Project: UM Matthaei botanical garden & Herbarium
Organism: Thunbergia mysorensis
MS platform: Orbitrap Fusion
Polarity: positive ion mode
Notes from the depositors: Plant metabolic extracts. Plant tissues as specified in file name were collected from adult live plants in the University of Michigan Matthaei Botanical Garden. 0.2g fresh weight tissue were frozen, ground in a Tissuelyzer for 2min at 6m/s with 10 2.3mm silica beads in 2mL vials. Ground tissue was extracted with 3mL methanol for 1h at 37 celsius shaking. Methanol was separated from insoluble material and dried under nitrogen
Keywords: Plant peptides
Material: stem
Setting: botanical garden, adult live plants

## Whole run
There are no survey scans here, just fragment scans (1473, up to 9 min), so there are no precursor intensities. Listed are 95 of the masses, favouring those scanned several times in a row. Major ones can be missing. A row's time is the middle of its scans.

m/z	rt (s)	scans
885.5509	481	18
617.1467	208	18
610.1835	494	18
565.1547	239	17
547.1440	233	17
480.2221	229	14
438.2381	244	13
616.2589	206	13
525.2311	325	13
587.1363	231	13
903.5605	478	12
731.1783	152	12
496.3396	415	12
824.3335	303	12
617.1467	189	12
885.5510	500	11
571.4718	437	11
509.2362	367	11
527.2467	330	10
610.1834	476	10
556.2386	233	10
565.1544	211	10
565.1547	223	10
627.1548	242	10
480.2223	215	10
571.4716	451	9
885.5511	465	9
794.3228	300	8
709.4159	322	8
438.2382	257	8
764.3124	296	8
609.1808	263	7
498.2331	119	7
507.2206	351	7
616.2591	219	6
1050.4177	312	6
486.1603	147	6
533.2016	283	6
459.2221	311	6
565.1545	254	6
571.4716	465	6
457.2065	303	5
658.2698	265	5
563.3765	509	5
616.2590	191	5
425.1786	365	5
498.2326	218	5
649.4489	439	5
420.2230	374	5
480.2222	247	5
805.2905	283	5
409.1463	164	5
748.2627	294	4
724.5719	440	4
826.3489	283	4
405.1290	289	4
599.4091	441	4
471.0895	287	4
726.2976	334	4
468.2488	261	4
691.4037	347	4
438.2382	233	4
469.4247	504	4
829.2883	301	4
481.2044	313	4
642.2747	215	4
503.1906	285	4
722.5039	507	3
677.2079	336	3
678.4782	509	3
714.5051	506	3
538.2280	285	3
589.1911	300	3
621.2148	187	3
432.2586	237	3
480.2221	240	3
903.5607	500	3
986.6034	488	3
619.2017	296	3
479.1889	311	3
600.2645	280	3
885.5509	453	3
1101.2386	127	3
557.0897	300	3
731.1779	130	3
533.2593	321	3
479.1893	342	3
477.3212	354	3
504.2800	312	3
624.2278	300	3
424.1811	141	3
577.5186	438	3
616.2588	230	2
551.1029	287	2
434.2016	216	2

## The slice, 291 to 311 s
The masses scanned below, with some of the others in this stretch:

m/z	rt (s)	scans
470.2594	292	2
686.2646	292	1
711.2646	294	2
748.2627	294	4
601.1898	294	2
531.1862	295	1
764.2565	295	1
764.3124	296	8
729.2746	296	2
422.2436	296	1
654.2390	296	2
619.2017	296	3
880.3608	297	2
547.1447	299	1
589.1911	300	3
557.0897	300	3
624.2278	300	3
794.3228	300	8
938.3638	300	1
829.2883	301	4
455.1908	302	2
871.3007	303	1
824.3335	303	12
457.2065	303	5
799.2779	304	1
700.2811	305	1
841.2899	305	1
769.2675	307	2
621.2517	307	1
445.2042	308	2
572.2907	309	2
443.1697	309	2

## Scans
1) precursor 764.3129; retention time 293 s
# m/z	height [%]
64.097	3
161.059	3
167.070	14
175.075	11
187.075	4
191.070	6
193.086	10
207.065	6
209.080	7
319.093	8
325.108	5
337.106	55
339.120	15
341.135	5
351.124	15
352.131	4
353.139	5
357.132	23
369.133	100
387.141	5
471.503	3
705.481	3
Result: Ion C37H50NO16+, likely [M+NH4]+ of C37H46O16; structure open.

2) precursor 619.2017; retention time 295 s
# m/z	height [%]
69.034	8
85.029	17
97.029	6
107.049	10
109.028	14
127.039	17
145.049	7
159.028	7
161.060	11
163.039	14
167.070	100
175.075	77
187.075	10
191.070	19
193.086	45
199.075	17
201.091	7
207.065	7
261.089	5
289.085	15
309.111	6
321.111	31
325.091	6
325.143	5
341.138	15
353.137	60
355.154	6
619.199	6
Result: Composition C30H35O14+; not identified further. Class: 2-arylbenzofuran flavonoids.

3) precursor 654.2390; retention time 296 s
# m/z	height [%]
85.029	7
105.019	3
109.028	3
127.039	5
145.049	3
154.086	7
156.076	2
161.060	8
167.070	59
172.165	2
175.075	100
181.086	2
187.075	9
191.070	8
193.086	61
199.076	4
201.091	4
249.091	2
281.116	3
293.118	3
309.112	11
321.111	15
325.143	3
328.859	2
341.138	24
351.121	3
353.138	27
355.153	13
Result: Ion C30H40NO15+, likely [M+NH4]+ of C30H36O15; structure open.

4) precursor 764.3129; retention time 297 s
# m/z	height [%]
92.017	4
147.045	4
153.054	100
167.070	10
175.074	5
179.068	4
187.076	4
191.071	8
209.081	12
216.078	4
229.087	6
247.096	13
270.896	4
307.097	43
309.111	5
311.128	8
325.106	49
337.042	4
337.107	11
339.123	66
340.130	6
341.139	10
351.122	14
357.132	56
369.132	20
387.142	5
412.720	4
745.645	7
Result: Ion C37H50NO16+, likely [M+NH4]+ of C37H46O16; structure open. Class: 2-arylbenzofuran flavonoids.
Ranked candidates for C37H46O16 [M+NH4]+: COc1cc(C(O)C(CO)Oc2c(OC)cc(C3Oc4c(OC)cc(C=CCO)cc4C3COC3OC(CO)C(O)C(O)C3O)cc2OC)ccc1O, p=12%; COc1cc(C(O)C(CO)Oc2c(OC)cc(C3Oc4c(OC)cc(C=CCO)cc4C3CO)cc2OC)ccc1OC1OC(CO)C(O)C(O)C1O (in silico), p=3%; other, p=85%

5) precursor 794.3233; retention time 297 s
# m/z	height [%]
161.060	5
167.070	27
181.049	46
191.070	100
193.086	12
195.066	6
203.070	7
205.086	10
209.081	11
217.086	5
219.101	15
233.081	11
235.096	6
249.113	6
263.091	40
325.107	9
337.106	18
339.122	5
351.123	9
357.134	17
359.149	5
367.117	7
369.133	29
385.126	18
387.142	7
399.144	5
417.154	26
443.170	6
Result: Ion C38H52NO17+, likely [M+NH4]+ of C38H48O17; structure open. Class: Lignan glycosides.

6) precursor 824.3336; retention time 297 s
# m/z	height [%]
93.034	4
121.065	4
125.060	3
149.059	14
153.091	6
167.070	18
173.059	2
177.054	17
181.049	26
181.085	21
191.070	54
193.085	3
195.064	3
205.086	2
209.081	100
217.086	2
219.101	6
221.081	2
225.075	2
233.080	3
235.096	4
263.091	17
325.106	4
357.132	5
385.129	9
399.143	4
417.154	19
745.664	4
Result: Ion C39H54NO18+, likely [M+NH4]+ of C39H50O18; structure open. Class: Lignan glycosides.
Ranked candidates for C39H50O18 [M+NH4]+: COc1cc(C2OCC3C(c4cc(OC)c(OC(CO)C(O)c5cc(OC)c(OC6OC(CO)C(O)C(O)C6O)c(OC)c5)c(OC)c4)OCC23)cc(OC)c1O, p=9%; COc1cc(C(O)C(CO)Oc2c(OC)cc(C3OCC4C(c5cc(OC)c(OC6OC(CO)C(O)C(O)C6O)c(OC)c5)OCC34)cc2OC)cc(OC)c1O, p=7%; other, p=84%

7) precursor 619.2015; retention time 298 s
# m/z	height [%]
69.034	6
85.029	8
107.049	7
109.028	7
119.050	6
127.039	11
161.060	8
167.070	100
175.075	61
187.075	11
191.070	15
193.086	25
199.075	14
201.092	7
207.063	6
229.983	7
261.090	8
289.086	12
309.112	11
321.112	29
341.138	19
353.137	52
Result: Comes out with scan 3, and the two masses fit one molecule, C30H36O15, as [M+NH4]+ there and [M+H-H2O]+ here. That would make the ion C30H35O14+.

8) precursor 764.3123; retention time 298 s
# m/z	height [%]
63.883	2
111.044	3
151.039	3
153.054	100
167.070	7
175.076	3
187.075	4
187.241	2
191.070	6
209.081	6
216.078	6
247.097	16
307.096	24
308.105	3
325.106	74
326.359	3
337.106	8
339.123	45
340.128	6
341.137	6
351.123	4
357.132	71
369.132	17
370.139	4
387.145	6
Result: Ion C37H50NO16+, likely [M+NH4]+ of C37H46O16; structure open. Class: 2-arylbenzofuran flavonoids.
Ranked candidates for C37H46O16 [M+NH4]+: COc1cc(C(O)C(CO)Oc2c(OC)cc(C3Oc4c(OC)cc(C=CCO)cc4C3COC3OC(CO)C(O)C(O)C3O)cc2OC)ccc1O, p=13%; COc1cc(C(O)C(CO)Oc2c(OC)cc(C3Oc4c(OC)cc(C=CCO)cc4C3CO)cc2OC)ccc1OC1OC(CO)C(O)C(O)C1O (in silico), p=3%; other, p=84%

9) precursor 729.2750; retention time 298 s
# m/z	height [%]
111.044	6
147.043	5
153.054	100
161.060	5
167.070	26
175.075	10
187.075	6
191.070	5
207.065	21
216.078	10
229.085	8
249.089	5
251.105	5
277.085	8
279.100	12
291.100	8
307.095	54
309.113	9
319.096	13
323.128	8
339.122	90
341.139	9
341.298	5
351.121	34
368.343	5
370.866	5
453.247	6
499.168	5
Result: Composition C37H45O15+; not identified further.

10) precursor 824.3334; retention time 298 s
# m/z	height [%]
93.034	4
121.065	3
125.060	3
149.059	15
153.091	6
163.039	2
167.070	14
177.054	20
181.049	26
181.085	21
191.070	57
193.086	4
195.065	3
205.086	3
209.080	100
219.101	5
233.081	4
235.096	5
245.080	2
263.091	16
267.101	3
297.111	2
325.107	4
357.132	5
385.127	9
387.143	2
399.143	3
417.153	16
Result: Ion C39H54NO18+, likely [M+NH4]+ of C39H50O18; structure open. Class: Lignan glycosides.
Ranked candidates for C39H50O18 [M+NH4]+: COc1cc(C2OCC3C(c4cc(OC)c(OC(CO)C(O)c5cc(OC)c(OC6OC(CO)C(O)C(O)C6O)c(OC)c5)c(OC)c4)OCC23)cc(OC)c1O, p=9%; COc1cc(C(O)C(CO)Oc2c(OC)cc(C3OCC4C(c5cc(OC)c(OC6OC(CO)C(O)C(O)C6O)c(OC)c5)OCC34)cc2OC)cc(OC)c1O, p=7%; other, p=84%

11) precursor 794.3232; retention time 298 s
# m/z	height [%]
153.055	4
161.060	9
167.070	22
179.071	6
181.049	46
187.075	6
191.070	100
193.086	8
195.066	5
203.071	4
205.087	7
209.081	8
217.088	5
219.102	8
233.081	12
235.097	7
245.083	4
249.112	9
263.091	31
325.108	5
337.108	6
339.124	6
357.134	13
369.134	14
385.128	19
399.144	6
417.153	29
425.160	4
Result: Ion C38H52NO17+, likely [M+NH4]+ of C38H48O17; structure open. Class: Lignan glycosides.

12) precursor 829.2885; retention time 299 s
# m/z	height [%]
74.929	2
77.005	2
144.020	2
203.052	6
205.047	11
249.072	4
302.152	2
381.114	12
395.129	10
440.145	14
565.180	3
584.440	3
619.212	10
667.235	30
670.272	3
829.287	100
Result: Comes out with scan 6, and the two masses fit one molecule, C39H50O18, as [M+NH4]+ there and [M+Na]+ here. The ion is then C39H50NaO18+.
Ranked candidates for C39H50O18 [M+Na]+: COc1cc(C2OCC3C(c4cc(OC)c(OC(CO)C(O)c5cc(OC)c(OC6OC(CO)C(O)C(O)C6O)c(OC)c5)c(OC)c4)OCC23)cc(OC)c1O, p=29%; COc1cc(C(O)C(CO)Oc2c(OC)cc(C3OCC4C(c5cc(OC)c(OC6OC(CO)C(O)C(O)C6O)c(OC)c5)OCC34)cc2OC)cc(OC)c1O, p=7%; COc1cc(C2OCC3C(c4cc(OC)c(OC(CO)C(O)c5ccc(OC)c(OC6OC(CO)C(O)C(O)C6O)c5OC)c(OC)c4)OCC23)cc(OC)c1O (in silico), p=3%; other, p=61%

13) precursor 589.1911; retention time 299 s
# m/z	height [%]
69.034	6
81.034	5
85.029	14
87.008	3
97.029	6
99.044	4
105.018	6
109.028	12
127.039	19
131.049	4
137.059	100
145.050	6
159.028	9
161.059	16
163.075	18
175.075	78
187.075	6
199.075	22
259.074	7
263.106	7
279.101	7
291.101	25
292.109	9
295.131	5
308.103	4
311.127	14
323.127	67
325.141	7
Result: Composition C29H33O13+; not identified further.

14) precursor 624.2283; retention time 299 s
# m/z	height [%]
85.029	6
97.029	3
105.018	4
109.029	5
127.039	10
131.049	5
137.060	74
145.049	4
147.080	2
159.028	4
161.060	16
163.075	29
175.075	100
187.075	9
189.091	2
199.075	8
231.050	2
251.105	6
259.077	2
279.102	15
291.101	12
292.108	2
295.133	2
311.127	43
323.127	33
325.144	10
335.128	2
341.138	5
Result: Ion C29H38NO14+, likely [M+NH4]+ of C29H34O14; structure open. Class: 2-arylbenzofuran flavonoids.

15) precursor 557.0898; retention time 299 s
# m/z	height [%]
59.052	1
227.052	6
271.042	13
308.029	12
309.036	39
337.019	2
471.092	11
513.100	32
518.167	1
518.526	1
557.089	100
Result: Ion C24H22NaO14+, likely [M+Na]+ of C24H22O14; structure open. Class: Flavonoids.
Ranked candidates for C24H22O14 [M+Na]+: UNII-Y21Y84KXUM, O=C(O)CC(=O)OCC1OC(Oc2c(-c3ccc(O)cc3)oc3cc(O)cc(O)c3c2=O)C(O)C(O)C1O, p=49%; O=C(O)CC(=O)OC1C(O)C(CO)OC(Oc2c(-c3ccc(O)cc3)oc3cc(O)cc(O)c3c2=O)C1O, p=13%; O=C(O)CC(=O)OC1C(CO)OC(Oc2c(-c3ccc(O)cc3)oc3cc(O)cc(O)c3c2=O)C(O)C1O, p=11%; other, p=27%

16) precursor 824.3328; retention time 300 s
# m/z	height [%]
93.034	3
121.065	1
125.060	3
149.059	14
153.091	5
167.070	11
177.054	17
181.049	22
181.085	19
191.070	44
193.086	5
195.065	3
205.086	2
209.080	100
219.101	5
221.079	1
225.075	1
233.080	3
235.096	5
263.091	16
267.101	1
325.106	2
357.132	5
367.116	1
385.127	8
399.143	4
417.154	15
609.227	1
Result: Ion C39H54NO18+, likely [M+NH4]+ of C39H50O18; structure open. Class: Lignan glycosides.
Ranked candidates for C39H50O18 [M+NH4]+: COc1cc(C2OCC3C(c4cc(OC)c(OC(CO)C(O)c5cc(OC)c(OC6OC(CO)C(O)C(O)C6O)c(OC)c5)c(OC)c4)OCC23)cc(OC)c1O, p=9%; COc1cc(C(O)C(CO)Oc2c(OC)cc(C3OCC4C(c5cc(OC)c(OC6OC(CO)C(O)C(O)C6O)c(OC)c5)OCC34)cc2OC)cc(OC)c1O, p=7%; other, p=84%

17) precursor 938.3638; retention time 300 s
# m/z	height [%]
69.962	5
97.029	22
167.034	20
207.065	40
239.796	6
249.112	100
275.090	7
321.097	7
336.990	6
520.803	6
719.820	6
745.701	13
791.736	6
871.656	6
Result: Ion C44H60NO21+, likely [M+NH4]+ of C44H56O21; structure open.
Ranked candidates for C44H56O21 [M+NH4]+: COc1cc(C=CC(=O)OCC2(O)COC(OCC3OC(OCC4C(CO)Cc5cc(OC)c(O)c(OC)c5C4c4cc(OC)c(O)c(OC)c4)C(O)C(O)C3O)C2O)cc(OC)c1O, p=29%; other, p=71%

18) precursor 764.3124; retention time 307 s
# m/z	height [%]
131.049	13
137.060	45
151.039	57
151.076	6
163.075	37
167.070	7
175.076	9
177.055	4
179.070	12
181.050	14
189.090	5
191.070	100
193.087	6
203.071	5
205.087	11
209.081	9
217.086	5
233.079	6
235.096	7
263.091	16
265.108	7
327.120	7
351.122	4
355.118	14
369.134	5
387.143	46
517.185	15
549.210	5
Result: Ion C37H50NO16+, likely [M+NH4]+ of C37H46O16; structure open. Class: Lignan glycosides.

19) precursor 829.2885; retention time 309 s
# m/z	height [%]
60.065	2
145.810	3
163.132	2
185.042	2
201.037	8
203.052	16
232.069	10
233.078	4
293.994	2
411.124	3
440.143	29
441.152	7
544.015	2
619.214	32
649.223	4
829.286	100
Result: Elutes with scan 6, and together they fit one molecule, C39H50O18, as [M+NH4]+ there and [M+Na]+ here. That would make the ion C39H50NaO18+.
Ranked candidates for C39H50O18 [M+Na]+: COc1cc(C(OC2OC(CO)C(O)C(O)C2O)C(CO)Oc2c(OC)cc(C3OCC4C(c5cc(OC)c(O)c(OC)c5)OCC34)cc2OC)cc(OC)c1O (in silico), p=12%; other, p=88%

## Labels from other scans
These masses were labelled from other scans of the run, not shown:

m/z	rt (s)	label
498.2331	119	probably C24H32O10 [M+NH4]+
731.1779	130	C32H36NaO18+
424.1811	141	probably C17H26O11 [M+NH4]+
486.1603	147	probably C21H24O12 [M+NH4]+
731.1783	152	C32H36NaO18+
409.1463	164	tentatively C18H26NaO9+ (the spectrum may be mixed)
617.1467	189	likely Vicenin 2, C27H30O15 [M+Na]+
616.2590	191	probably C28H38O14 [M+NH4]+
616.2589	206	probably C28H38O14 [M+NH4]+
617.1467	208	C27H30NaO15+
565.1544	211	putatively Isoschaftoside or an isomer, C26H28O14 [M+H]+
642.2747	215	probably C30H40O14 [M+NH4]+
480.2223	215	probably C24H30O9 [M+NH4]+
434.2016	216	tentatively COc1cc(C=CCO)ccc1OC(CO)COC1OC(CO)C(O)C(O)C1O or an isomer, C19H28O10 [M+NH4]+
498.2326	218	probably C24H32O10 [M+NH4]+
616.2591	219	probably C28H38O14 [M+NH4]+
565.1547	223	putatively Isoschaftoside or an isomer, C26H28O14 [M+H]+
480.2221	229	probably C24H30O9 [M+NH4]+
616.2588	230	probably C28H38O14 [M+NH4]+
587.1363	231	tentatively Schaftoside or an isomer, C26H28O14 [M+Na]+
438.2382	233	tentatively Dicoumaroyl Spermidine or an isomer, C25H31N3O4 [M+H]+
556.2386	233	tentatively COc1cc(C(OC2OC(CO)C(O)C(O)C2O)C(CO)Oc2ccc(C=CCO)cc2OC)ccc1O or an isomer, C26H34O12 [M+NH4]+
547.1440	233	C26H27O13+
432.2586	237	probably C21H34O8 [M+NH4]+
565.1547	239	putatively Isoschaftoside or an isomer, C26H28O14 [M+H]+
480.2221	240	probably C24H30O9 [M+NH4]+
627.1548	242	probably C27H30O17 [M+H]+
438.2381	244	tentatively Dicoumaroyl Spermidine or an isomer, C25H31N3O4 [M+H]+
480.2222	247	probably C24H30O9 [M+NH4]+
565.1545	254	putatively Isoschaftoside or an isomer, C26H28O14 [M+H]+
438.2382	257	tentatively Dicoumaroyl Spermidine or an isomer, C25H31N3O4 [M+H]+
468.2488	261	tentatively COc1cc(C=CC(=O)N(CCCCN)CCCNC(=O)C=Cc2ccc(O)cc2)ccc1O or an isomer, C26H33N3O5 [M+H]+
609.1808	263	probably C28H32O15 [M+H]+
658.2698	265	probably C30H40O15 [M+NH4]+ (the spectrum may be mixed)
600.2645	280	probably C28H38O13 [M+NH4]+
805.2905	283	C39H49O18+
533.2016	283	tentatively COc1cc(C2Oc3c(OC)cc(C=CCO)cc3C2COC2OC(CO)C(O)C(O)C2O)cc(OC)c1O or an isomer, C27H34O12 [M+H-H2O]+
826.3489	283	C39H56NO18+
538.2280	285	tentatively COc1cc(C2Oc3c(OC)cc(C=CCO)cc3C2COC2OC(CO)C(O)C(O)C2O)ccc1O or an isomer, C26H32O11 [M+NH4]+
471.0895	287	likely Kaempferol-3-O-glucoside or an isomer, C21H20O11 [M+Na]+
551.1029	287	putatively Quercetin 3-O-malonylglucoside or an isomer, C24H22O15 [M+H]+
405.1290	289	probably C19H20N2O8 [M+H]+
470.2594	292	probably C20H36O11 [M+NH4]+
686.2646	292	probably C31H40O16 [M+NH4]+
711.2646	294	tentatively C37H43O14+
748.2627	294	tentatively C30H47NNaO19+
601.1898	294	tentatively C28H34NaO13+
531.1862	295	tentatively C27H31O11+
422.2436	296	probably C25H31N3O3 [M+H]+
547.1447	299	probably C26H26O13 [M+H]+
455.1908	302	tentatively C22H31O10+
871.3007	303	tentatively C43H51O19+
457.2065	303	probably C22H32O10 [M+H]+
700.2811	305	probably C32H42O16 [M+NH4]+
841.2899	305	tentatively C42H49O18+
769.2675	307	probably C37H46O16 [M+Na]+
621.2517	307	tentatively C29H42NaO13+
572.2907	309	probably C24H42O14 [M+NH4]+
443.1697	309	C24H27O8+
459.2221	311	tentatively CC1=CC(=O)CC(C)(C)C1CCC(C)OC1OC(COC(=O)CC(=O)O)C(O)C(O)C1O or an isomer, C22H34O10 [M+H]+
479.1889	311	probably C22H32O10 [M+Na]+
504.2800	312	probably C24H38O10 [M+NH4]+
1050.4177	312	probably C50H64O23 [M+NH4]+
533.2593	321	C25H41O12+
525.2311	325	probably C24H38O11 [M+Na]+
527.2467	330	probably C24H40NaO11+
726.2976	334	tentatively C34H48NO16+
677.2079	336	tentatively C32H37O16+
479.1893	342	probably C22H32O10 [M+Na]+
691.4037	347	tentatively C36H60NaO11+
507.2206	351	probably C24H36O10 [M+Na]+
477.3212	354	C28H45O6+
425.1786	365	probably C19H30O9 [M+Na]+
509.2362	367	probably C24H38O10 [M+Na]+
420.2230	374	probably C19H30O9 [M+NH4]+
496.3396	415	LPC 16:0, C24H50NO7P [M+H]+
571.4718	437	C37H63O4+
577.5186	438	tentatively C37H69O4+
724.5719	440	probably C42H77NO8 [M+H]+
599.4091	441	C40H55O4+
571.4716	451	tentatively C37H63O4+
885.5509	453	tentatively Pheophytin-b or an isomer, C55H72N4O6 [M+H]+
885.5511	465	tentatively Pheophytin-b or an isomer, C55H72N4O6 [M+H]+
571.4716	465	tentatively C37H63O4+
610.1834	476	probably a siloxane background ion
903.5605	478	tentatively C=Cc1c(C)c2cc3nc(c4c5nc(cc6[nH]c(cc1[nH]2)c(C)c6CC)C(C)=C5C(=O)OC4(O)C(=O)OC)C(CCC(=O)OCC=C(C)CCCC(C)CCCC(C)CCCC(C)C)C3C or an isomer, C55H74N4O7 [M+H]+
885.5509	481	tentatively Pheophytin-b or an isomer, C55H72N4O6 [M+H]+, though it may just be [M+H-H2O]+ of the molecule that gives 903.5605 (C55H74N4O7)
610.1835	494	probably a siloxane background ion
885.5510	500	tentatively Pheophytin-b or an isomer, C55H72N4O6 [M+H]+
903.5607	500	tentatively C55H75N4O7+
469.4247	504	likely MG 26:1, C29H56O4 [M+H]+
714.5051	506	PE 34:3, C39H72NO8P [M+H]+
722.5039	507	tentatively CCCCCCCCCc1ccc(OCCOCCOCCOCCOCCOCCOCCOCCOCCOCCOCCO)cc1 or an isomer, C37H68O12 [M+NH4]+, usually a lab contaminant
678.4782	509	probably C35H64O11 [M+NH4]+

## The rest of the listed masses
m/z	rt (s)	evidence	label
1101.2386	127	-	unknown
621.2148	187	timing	probably [M+Na]+ of the molecule that gives 616.2590 (C28H38O14)
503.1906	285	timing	probably [M+H-H2O]+ of the molecule that gives 538.2280 (C26H32O11)
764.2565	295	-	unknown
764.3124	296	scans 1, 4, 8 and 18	probably C37H46O16 [M+NH4]+
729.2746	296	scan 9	C37H45O15+
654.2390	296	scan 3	probably C30H36O15 [M+NH4]+
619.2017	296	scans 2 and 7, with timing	probably [M+H-H2O]+ of the molecule that gives 654.2390 (C30H36O15)
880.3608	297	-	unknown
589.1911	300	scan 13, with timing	probably [M+H-H2O]+ of the molecule that gives 624.2278 (C29H34O14)
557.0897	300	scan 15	probably C24H22O14 [M+Na]+
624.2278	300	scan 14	probably C29H34O14 [M+NH4]+
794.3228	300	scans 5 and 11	probably C38H48O17 [M+NH4]+
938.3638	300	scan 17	probably C44H56O21 [M+NH4]+
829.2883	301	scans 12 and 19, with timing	probably [M+Na]+ of the molecule that gives 824.3335 (C39H50O18)
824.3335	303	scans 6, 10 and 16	probably C39H50O18 [M+NH4]+
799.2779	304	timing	probably [M+Na]+ of the molecule that gives 794.3228 (C38H48O17)
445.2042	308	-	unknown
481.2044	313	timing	probably [M+Na]+ of the molecule that gives 459.2221 (C22H34O10)
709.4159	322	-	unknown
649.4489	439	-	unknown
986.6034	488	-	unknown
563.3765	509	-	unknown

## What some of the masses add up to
- At 191 s, 2 masses probably come from one molecule, C28H38O14: 616.2590 [M+NH4]+ and 621.2148 [M+Na]+.
- At 285 s, 2 masses probably come from one molecule, tentatively COc1cc(C2Oc3c(OC)cc(C=CCO)cc3C2COC2OC(CO)C(O)C(O)C2O)ccc1O or an isomer (C26H32O11): 538.2280 [M+NH4]+ and 503.1906 [M+H-H2O]+.
- At 296 s, 2 masses probably come from one molecule, C30H36O15: 654.2390 [M+NH4]+ and 619.2017 [M+H-H2O]+.
- At 300 s, 2 masses probably come from one molecule, C29H34O14: 624.2278 [M+NH4]+ and 589.1911 [M+H-H2O]+.
- At 300 s, 2 masses probably come from one molecule, C38H48O17: 794.3228 [M+NH4]+ and 799.2779 [M+Na]+.
- At 303 s, 2 masses probably come from one molecule, C39H50O18: 824.3335 [M+NH4]+ and 829.2883 [M+Na]+.
- At 311 s, 2 masses probably come from one molecule, tentatively CC1=CC(=O)CC(C)(C)C1CCC(C)OC1OC(COC(=O)CC(=O)O)C(O)C(O)C1O or an isomer (C22H34O10): 459.2221 [M+H]+ and 481.2044 [M+Na]+.